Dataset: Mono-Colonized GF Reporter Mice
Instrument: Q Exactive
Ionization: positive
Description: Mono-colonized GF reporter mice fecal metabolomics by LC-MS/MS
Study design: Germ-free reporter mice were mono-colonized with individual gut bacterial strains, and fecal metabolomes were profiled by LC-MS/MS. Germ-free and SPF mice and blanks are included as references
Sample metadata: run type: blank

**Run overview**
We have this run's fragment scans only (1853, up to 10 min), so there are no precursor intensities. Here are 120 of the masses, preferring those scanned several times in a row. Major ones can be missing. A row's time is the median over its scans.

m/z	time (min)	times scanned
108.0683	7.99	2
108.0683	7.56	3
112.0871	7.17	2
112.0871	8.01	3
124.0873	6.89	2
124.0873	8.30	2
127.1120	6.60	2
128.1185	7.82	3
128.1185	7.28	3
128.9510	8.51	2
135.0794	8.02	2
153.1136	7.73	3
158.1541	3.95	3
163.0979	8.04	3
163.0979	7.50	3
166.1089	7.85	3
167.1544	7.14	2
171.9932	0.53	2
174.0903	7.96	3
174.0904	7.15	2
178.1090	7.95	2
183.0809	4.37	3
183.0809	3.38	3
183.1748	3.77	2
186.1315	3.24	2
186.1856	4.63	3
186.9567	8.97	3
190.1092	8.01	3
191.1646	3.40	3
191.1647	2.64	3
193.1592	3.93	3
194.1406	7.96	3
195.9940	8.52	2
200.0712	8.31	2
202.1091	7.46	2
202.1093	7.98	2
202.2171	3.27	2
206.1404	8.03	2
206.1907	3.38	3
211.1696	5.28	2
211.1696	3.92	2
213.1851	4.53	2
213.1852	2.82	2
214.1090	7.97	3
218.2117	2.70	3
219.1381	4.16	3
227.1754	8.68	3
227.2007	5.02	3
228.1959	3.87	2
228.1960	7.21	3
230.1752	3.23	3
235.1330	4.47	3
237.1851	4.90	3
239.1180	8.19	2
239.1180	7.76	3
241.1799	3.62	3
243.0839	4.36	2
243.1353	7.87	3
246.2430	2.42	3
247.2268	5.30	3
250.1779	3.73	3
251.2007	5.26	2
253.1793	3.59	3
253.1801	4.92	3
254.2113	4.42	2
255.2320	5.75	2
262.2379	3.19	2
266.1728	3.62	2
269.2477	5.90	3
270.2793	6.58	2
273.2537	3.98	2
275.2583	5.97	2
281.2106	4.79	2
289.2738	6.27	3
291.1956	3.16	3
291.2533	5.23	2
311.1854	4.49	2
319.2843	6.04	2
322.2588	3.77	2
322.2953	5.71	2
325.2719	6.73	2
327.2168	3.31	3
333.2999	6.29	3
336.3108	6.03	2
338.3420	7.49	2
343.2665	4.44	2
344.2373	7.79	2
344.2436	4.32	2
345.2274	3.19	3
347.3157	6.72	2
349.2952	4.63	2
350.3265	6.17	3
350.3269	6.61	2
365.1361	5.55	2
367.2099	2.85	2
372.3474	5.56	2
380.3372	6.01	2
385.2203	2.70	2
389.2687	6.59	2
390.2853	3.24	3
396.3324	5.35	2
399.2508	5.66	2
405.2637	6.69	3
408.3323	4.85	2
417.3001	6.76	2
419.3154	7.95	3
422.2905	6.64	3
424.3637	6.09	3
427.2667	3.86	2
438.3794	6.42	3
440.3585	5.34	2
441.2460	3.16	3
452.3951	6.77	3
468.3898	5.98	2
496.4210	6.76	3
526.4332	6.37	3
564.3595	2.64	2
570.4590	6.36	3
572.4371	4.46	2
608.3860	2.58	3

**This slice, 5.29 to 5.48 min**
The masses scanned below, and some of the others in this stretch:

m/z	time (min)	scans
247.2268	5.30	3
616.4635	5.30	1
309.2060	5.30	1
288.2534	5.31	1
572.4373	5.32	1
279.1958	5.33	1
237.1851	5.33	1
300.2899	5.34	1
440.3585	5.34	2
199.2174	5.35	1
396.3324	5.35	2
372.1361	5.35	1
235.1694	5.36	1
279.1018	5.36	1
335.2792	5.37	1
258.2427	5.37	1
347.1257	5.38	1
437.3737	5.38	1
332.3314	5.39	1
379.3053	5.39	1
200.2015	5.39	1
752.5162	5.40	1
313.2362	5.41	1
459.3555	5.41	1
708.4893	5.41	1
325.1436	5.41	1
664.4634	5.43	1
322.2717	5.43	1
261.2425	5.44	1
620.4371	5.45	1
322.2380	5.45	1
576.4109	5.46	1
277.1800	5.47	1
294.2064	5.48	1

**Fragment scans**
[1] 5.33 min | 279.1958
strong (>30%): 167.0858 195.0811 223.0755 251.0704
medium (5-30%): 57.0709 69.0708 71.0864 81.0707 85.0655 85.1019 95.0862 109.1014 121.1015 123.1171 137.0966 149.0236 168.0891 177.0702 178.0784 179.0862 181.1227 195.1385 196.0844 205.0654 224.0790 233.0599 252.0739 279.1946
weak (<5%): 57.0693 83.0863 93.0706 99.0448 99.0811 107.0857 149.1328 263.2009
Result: Ion formula probably C17H27O3+. May be an in-source fragment. Some main peaks are unassigned, so the spectrum may be mixed.

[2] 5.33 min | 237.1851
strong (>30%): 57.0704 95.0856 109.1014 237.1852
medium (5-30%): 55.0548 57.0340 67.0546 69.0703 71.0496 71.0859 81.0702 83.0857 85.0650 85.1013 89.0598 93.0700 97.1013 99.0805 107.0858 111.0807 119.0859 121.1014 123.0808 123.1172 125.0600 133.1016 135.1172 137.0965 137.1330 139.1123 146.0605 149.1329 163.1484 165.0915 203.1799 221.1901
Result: Ion formula C15H25O2+; adduct and structure open. (p = 1.00).
Annotated peaks: 55.0548 C4H7+; 57.0340 C3H5O+; 57.0704 C4H9+; 67.0546 C5H7+; 69.0703 C5H9+; 71.0496 C4H7O+; 71.0859 C5H11+; 81.0702 C6H9+; 83.0857 C6H11+; 85.0650 C5H9O+; 85.1013 C6H13+; 93.0700 C7H9+; 95.0856 C7H11+; 97.1013 C7H13+; 99.0805 C6H11O+; 107.0858 C8H11+; 109.1014 C8H13+; 111.0807 C7H11O+; 119.0859 C9H11+; 123.0808 C8H11O+; 123.1172 C9H15+; 125.0600 C7H9O2+; 133.1016 C10H13+; 135.1172 C10H15+; 137.0965 C9H13O+; 137.1330 C10H17+; 139.1123 C9H15O+ (C6H10O lost); 149.1329 C11H17+ (C4H8O2 lost); 163.1484 C12H19+ (C3H6O2 lost); 165.0915 C10H13O2+ (C5H12 lost); 237.1852 precursor

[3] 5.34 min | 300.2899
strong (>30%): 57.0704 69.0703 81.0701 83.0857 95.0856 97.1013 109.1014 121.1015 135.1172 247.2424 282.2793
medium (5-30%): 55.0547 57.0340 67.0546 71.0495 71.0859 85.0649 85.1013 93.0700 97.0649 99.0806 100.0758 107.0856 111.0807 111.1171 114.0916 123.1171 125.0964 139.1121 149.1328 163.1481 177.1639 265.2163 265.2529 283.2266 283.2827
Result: Ion formula C18H38NO2+; adduct and structure open. (p = 1.00). Likely class: Fatty Acyls.
Annotated peaks: 55.0547 C4H7+; 57.0340 C3H5O+; 57.0704 C4H9+; 67.0546 C5H7+; 69.0703 C5H9+; 71.0495 C4H7O+; 71.0859 C5H11+; 81.0701 C6H9+; 83.0857 C6H11+; 85.0649 C5H9O+; 85.1013 C6H13+; 93.0700 C7H9+; 95.0856 C7H11+; 97.0649 C6H9O+; 97.1013 C7H13+; 99.0806 C6H11O+; 100.0758 C5H10NO+; 107.0856 C8H11+; 109.1014 C8H13+; 111.0807 C7H11O+; 111.1171 C8H15+; 114.0916 C6H12NO+; 123.1171 C9H15+; 125.0964 C8H13O+; 135.1172 C10H15+; 139.1121 C9H15O+; 149.1328 C11H17+; 163.1481 C12H19+; 247.2424 C18H31+ (2 H2O + NH3 lost); 265.2529 C18H33O+ (H2O + NH3 lost); 282.2793 C18H36NO+ (H2O lost)

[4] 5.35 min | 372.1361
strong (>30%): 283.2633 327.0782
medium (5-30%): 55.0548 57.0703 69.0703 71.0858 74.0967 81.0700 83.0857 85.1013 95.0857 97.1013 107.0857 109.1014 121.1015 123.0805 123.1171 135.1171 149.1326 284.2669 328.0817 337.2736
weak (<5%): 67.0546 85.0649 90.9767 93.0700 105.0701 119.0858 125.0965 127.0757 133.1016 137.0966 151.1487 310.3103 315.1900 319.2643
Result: Losses from the precursor: C2H7N to 327.0782. By mass alone: 149.1326 C11H17+, 135.1171 C10H15+, 123.1171 C9H15+, 123.0805 C8H11O+, 109.1014 C8H13+, 107.0857 C8H11+, 97.1013 C7H13+, 95.0857 C7H11+, 85.1013 C6H13+, 83.0857 C6H11+, 81.0700 C6H9+, 74.0967 C4H12N+, 71.0858 C5H11+, 69.0703 C5H9+, 57.0703 C4H9+, 55.0548 C4H7+.

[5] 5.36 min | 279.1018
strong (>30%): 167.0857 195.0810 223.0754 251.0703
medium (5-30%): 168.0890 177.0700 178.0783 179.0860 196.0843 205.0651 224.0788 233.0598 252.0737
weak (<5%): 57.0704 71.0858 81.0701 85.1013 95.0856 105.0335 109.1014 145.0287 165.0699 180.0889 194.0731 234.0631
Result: Likely formula C18H14O3 ([M+H]+, ion C18H15O3+). (p = 0.96).
Candidates for C18H14O3 [M+H]+, with the chance of each: 0.34 2-ethoxy-3-phenylnaphthalene-1,4-dione, CCOC1=C(c2ccccc2)C(=O)c2ccccc2C1=O; 0.12 2-ethoxy-6-phenylnaphthalene-1,4-dione, CCOC1=CC(=O)c2cc(-c3ccccc3)ccc2C1=O; 0.05 2-(4-ethoxyphenyl)naphthalene-1,4-dione, CCOc1ccc(C2=CC(=O)c3ccccc3C2=O)cc1; 0.03 2-ethoxy-5-phenylnaphthalene-1,4-dione, CCOC1=CC(=O)c2c(cccc2-c2ccccc2)C1=O; 0.46 not listed
Annotated peaks: 167.0857 C13H11+; 177.0700 C14H9+; 179.0860 C14H11+; 195.0810 C14H11O+ (C4H4O2 lost); 205.0651 C15H9O+ (C3H6O2 lost); 223.0754 C15H11O2+ (C3H4O lost); 233.0598 C16H9O2+ (C2H6O lost); 251.0703 C16H11O3+ (C2H4 lost)

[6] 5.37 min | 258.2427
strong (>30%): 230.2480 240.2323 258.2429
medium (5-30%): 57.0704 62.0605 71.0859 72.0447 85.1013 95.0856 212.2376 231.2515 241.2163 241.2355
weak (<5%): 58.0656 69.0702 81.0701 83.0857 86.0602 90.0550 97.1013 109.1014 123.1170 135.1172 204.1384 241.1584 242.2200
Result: Likely formula C15H31NO2 ([M+H]+, ion C15H32NO2+). (p = 0.91).
Candidates for C15H31NO2 [M+H]+, with the chance of each: 0.20 CCCCCCCCCCCCN(C=O)CCO (in silico); 0.80 not listed
Annotated peaks: 57.0704 C4H9+; 58.0656 C3H8N+; 62.0605 C2H8NO+; 71.0859 C5H11+; 72.0447 C3H6NO+; 85.1013 C6H13+; 95.0856 C7H11+; 109.1014 C8H13+; 212.2376 C14H30N+ (CH2O2 lost); 230.2480 C14H32NO+ (CO lost); 240.2323 C15H30NO+ (H2O lost); 241.2163 C15H29O2+ (NH3 lost); 258.2429 precursor

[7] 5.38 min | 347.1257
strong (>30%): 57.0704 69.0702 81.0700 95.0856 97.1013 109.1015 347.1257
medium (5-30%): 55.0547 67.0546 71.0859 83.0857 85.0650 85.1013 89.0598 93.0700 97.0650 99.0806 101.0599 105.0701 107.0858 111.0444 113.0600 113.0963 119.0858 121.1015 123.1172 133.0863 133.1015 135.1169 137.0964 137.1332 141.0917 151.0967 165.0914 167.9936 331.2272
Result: Likely formula C20H20O4 ([M+Na]+, ion C20H20NaO4+). Another ion of the same compound would help confirm this. (p = 0.85).
Annotated peaks: 55.0547 C4H7+; 57.0704 C4H9+; 67.0546 C5H7+; 69.0702 C5H9+; 71.0859 C5H11+; 81.0700 C6H9+; 83.0857 C6H11+; 85.0650 C5H9O+; 85.1013 C6H13+; 93.0700 C7H9+; 95.0856 C7H11+; 97.0650 C6H9O+; 97.1013 C7H13+; 99.0806 C6H11O+; 101.0599 C5H9O2+; 105.0701 C8H9+; 107.0858 C8H11+; 109.1015 C8H13+; 111.0444 C6H7O2+; 113.0600 C6H9O2+; 113.0963 C7H13O+; 119.0858 C9H11+; 123.1172 C9H15+; 133.1015 C10H13+; 135.1169 C10H15+; 137.0964 C9H13O+; 141.0917 C8H13O2+; 165.0914 C10H13O2+; 347.1257 precursor

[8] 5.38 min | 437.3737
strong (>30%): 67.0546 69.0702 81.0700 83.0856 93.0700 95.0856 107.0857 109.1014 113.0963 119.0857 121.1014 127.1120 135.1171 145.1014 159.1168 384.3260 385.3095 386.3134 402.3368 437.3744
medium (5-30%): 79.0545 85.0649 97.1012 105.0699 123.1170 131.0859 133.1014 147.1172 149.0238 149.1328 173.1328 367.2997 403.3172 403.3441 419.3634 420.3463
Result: Level 4: C26H48N2O3 | [M+H]+.
Annotated peaks: 67.0546 C5H7+; 69.0702 C5H9+; 79.0545 C6H7+; 81.0700 C6H9+; 83.0856 C6H11+; 85.0649 C5H9O+; 93.0700 C7H9+; 95.0856 C7H11+; 97.1012 C7H13+; 105.0699 C8H9+; 107.0857 C8H11+; 109.1014 C8H13+; 113.0963 C7H13O+; 119.0857 C9H11+; 123.1170 C9H15+; 127.1120 C8H15O+; 131.0859 C10H11+; 133.1014 C10H13+; 135.1171 C10H15+; 145.1014 C11H13+; 147.1172 C11H15+; 149.0238 C8H5O3+; 149.1328 C11H17+; 159.1168 C12H15+; 173.1328 C13H17+; 384.3260 C26H42NO+ (2 H2O + NH3 lost); 402.3368 C26H44NO2+ (H2O + NH3 lost); 403.3441 C26H45NO2+•; 419.3634 C26H47N2O2+ (H2O lost); 437.3744 precursor

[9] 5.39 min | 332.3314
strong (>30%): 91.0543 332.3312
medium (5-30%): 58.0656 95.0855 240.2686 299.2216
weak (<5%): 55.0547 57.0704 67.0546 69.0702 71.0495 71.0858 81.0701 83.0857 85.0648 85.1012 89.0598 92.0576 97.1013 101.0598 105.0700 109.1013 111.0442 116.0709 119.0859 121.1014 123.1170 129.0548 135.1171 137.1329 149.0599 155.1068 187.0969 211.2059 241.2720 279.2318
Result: Benzyl-dimethyl-tetradecylammonium, CCCCCCCCCCCCCC[N+](C)(C)Cc1ccccc1 or a close isomer (C23H42N, [M]+). (p = 0.92). Likely class: Benzene and substituted derivatives.
Annotated peaks: 57.0704 C4H9+; 58.0656 C3H8N+; 69.0702 C5H9+; 71.0858 C5H11+; 81.0701 C6H9+; 83.0857 C6H11+; 91.0543 C7H7+; 95.0855 C7H11+; 97.1013 C7H13+; 105.0700 C8H9+; 109.1013 C8H13+; 119.0859 C9H11+; 123.1170 C9H15+; 240.2686 C16H34N+ (C7H8 lost); 332.3312 precursor

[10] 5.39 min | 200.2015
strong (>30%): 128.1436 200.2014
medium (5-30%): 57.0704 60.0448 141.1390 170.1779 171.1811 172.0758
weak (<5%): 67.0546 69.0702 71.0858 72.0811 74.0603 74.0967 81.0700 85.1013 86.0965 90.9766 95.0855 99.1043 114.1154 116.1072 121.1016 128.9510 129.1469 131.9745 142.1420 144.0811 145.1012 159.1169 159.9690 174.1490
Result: Likely formula C12H25NO ([M+H]+, ion C12H26NO+). (p = 0.92).
Annotated peaks: 57.0704 C4H9+; 60.0448 C2H6NO+; 71.0858 C5H11+; 81.0700 C6H9+; 85.1013 C6H13+; 95.0855 C7H11+; 128.1436 C8H18N+ (C4H8O lost); 200.2014 precursor

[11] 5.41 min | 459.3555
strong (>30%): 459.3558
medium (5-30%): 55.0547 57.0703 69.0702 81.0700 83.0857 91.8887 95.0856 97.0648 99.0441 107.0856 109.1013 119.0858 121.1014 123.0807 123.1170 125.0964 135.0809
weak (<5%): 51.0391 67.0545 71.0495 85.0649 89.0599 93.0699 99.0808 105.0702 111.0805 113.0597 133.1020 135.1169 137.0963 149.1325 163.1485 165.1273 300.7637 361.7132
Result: Elutes with scan 8, and the two masses fit one molecule, C26H48N2O3, as [M+H]+ there and [M+Na]+ here. Without that clue: By mass alone: 165.1273 C11H17O+, 163.1485 C12H19+, 149.1325 C11H17+, 137.0963 C9H13O+, 135.1169 C10H15+, 135.0809 C9H11O+, 125.0964 C8H13O+, 123.1170 C9H15+, 123.0807 C8H11O+, 119.0858 C9H11+, 113.0597 C6H9O2+, 111.0805 C7H11O+, 109.1013 C8H13+, 107.0856 C8H11+, 105.0702 C8H9+, 99.0808 C6H11O+, 99.0441 C5H7O2+, 97.0648 C6H9O+, 95.0856 C7H11+, 93.0699 C7H9+, 89.0599 C4H9O2+, 85.0649 C5H9O+, 83.0857 C6H11+, 81.0700 C6H9+, 71.0495 C4H7O+, 69.0702 C5H9+, 67.0545 C5H7+, 57.0703 C4H9+, 55.0547 C4H7+.

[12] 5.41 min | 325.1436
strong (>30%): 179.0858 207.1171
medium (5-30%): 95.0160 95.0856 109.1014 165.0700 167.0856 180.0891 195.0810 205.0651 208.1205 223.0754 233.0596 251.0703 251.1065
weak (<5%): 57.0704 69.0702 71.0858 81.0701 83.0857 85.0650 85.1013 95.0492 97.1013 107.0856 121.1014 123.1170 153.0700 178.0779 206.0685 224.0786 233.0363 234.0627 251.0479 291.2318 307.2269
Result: Appears at about the same time as scan 7, and the two masses fit one molecule, C20H20O4, as [M+Na]+ there and [M+H]+ here. So this ion is probably C20H21O4+.
Annotated peaks: 57.0704 C4H9+; 69.0702 C5H9+; 81.0701 C6H9+; 95.0856 C7H11+; 109.1014 C8H13+; 165.0700 C13H9+; 167.0856 C13H11+; 179.0858 C14H11+; 195.0810 C14H11O+; 205.0651 C15H9O+; 207.1171 C16H15+; 223.0754 C15H11O2+; 251.0703 C16H11O3+ (C4H10O lost); 251.1065 C17H15O2+ (C3H6O2 lost)

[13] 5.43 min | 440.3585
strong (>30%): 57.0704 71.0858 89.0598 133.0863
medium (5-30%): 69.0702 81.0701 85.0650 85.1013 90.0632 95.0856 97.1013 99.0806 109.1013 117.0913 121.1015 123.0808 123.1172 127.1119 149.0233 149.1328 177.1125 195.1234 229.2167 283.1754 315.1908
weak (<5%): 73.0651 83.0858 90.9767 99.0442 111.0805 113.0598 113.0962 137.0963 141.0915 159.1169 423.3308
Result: Likely formula C22H46O7 ([M+NH4]+, ion C22H50NO7+). (p = 0.94). Likely class: Organooxygen compounds.
Candidates for C22H46O7 [M+NH4]+, with the chance of each: 0.43 CCCCCCCCCCOCCOCCOCCOCCOCCOCCO; 0.04 CC(C)CCCCCCCOCCOCCOCCOCCOCCOCCO; 0.53 not listed
Annotated peaks: 57.0704 C4H9+; 69.0702 C5H9+; 71.0858 C5H11+; 73.0651 C4H9O+; 81.0701 C6H9+; 83.0858 C6H11+; 85.0650 C5H9O+; 85.1013 C6H13+; 89.0598 C4H9O2+; 95.0856 C7H11+; 97.1013 C7H13+; 99.0806 C6H11O+; 109.1013 C8H13+; 111.0805 C7H11O+; 113.0598 C6H9O2+; 113.0962 C7H13O+; 117.0913 C6H13O2+; 123.0808 C8H11O+; 123.1172 C9H15+; 127.1119 C8H15O+; 133.0863 C6H13O3+; 137.0963 C9H13O+; 149.1328 C11H17+; 159.1169 C12H15+; 177.1125 C8H17O4+; 195.1234 C8H19O5+; 229.2167 C14H29O2+; 283.1754 C12H27O7+

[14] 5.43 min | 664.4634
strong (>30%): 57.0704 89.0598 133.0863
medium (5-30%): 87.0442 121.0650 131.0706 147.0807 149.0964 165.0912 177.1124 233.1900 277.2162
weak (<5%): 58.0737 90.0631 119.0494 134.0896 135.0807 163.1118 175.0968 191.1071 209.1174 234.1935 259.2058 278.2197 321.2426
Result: Level 3: related to the [M+NH4]+ ion of Nonoxynol-9, CCCCCCCCCc1ccc(OCCOCCOCCOCCOCCOCCOCCOCCOCCO)cc1, with +CH2O (+30.0106 Da). So [M+NH4]+ of C34H62O11. The link is tentative.
Annotated peaks: 57.0704 C4H9+; 87.0442 C4H7O2+; 89.0598 C4H9O2+; 119.0494 C8H7O+; 121.0650 C8H9O+; 131.0706 C6H11O3+; 133.0863 C6H13O3+; 135.0807 C9H11O+; 147.0807 C10H11O+; 149.0964 C10H13O+; 163.1118 C11H15O+; 165.0912 C10H13O2+; 175.0968 C8H15O4+; 177.1124 C8H17O4+; 191.1071 C12H15O2+; 209.1174 C12H17O3+; 277.2162 C18H29O2+; 321.2426 C20H33O3+

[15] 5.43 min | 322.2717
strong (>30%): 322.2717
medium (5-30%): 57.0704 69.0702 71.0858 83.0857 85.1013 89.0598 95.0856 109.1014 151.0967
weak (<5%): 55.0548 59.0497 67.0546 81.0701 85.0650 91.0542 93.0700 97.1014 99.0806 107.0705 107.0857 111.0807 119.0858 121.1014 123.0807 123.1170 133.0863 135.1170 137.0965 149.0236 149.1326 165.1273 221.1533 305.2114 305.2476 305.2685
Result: Ion formula probably C18H37NNaO2+. Another ion of the same compound would help confirm this. (p = 0.86).
Annotated peaks: 55.0548 C4H7+; 57.0704 C4H9+; 59.0497 C3H7O+; 67.0546 C5H7+; 69.0702 C5H9+; 71.0858 C5H11+; 81.0701 C6H9+; 83.0857 C6H11+; 85.0650 C5H9O+; 85.1013 C6H13+; 91.0542 C7H7+; 93.0700 C7H9+; 95.0856 C7H11+; 97.1014 C7H13+; 99.0806 C6H11O+; 107.0857 C8H11+; 109.1014 C8H13+; 111.0807 C7H11O+; 119.0858 C9H11+; 123.0807 C8H11O+; 123.1170 C9H15+; 135.1170 C10H15+; 137.0965 C9H13O+; 149.1326 C11H17+; 165.1273 C11H17O+; 322.2717 precursor

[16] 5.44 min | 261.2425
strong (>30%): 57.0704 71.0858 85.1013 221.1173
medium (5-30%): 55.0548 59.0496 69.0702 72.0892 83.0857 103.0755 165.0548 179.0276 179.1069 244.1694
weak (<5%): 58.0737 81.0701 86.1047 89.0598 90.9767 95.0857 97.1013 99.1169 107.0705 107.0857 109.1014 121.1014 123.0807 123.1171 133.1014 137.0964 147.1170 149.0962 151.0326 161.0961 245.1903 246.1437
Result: Likely formula C15H32O3 ([M+H]+, ion C15H33O3+). (p = 0.98).
Annotated peaks: 55.0548 C4H7+; 57.0704 C4H9+; 59.0496 C3H7O+; 69.0702 C5H9+; 71.0858 C5H11+; 83.0857 C6H11+; 85.1013 C6H13+; 97.1013 C7H13+; 103.0755 C5H11O2+

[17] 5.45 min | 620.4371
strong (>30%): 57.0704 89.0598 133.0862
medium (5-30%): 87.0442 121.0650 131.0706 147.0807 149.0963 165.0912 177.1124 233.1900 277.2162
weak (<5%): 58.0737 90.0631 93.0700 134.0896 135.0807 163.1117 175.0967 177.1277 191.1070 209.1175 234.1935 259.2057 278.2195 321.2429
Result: Level 3: related to the [M+NH4]+ ion of Nonoxynol-9, CCCCCCCCCc1ccc(OCCOCCOCCOCCOCCOCCOCCOCCOCCO)cc1, with -CH2 (-14.0157 Da). Ion C32H62NO10+, neutral C32H58O10. Likely change: one CH2 fewer (demethylated form or lower homolog). The formula is firmer than the structure.
Annotated peaks: 57.0704 C4H9+; 87.0442 C4H7O2+; 89.0598 C4H9O2+; 93.0700 C7H9+; 121.0650 C8H9O+; 131.0706 C6H11O3+; 133.0862 C6H13O3+; 135.0807 C9H11O+; 147.0807 C10H11O+; 149.0963 C10H13O+; 163.1117 C11H15O+; 165.0912 C10H13O2+; 175.0967 C8H15O4+; 177.1124 C8H17O4+; 191.1070 C12H15O2+; 209.1175 C12H17O3+; 233.1900 C16H25O+; 259.2057 C18H27O+; 277.2162 C18H29O2+; 321.2429 C20H33O3+

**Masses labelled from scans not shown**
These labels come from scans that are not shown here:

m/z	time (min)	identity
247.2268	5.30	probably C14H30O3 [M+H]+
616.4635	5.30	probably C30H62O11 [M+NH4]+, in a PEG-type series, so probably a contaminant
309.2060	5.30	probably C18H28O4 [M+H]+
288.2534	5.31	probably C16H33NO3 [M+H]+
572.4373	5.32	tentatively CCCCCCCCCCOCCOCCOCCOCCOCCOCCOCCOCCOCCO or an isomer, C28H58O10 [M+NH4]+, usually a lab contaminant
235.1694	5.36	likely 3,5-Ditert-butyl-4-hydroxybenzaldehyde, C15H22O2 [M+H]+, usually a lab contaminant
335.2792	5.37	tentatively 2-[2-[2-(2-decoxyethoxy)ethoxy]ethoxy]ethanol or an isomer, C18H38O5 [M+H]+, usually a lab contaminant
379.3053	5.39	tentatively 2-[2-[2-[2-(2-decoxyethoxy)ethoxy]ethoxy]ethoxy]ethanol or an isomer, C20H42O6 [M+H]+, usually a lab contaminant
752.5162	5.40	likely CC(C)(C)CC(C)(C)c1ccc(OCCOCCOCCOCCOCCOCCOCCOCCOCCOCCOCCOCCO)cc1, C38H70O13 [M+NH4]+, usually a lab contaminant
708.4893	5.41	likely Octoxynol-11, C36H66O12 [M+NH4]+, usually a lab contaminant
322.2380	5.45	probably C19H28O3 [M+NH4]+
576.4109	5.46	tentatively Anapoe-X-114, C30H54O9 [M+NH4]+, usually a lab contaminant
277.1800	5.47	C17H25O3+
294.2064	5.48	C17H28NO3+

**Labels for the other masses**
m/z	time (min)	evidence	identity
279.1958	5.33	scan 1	tentatively C17H27O3+ (the spectrum may be mixed)
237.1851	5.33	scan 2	C15H25O2+
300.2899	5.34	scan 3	C18H38NO2+
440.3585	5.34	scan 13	probably C22H46O7 [M+NH4]+, in a PEG-type series, so probably a contaminant
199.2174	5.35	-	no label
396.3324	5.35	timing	probably [M+NH4]+ of the molecule that gives 379.3053 (C20H42O6), usually a lab contaminant
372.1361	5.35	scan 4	no label
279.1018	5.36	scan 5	probably C18H14O3 [M+H]+
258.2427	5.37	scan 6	probably C15H31NO2 [M+H]+
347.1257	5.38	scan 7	probably C20H20O4 [M+Na]+
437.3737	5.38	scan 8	probably C26H48N2O3 [M+H]+
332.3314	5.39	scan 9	Benzyl-dimethyl-tetradecylammonium or an isomer, C23H42N [M]+, usually a lab contaminant
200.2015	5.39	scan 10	probably C12H25NO [M+H]+
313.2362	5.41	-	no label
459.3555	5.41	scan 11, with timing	probably [M+Na]+ of the molecule that gives 437.3737 (C26H48N2O3)
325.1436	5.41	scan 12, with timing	probably [M+H]+ of the molecule that gives 347.1257 (C20H20O4)
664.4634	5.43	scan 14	probably C34H62O11 [M+NH4]+, in a PEG-type series, so probably a contaminant
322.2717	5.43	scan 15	tentatively C18H37NNaO2+
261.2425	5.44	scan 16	probably C15H32O3 [M+H]+
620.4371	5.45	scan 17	probably C32H58O10 [M+NH4]+, in a PEG-type series, so probably a contaminant

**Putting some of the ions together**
- At 5.38 min, 2 masses probably come from one molecule, C20H20O4: 347.1257 [M+Na]+ and 325.1436 [M+H]+.
- At 5.38 min, 2 masses probably come from one molecule, C26H48N2O3: 437.3737 [M+H]+ and 459.3555 [M+Na]+.
- At 5.39 min, 2 masses probably come from one molecule, tentatively 2-[2-[2-[2-(2-decoxyethoxy)ethoxy]ethoxy]ethoxy]ethanol or an isomer (C20H42O6), usually a lab contaminant: 379.3053 [M+H]+ and 396.3324 [M+NH4]+.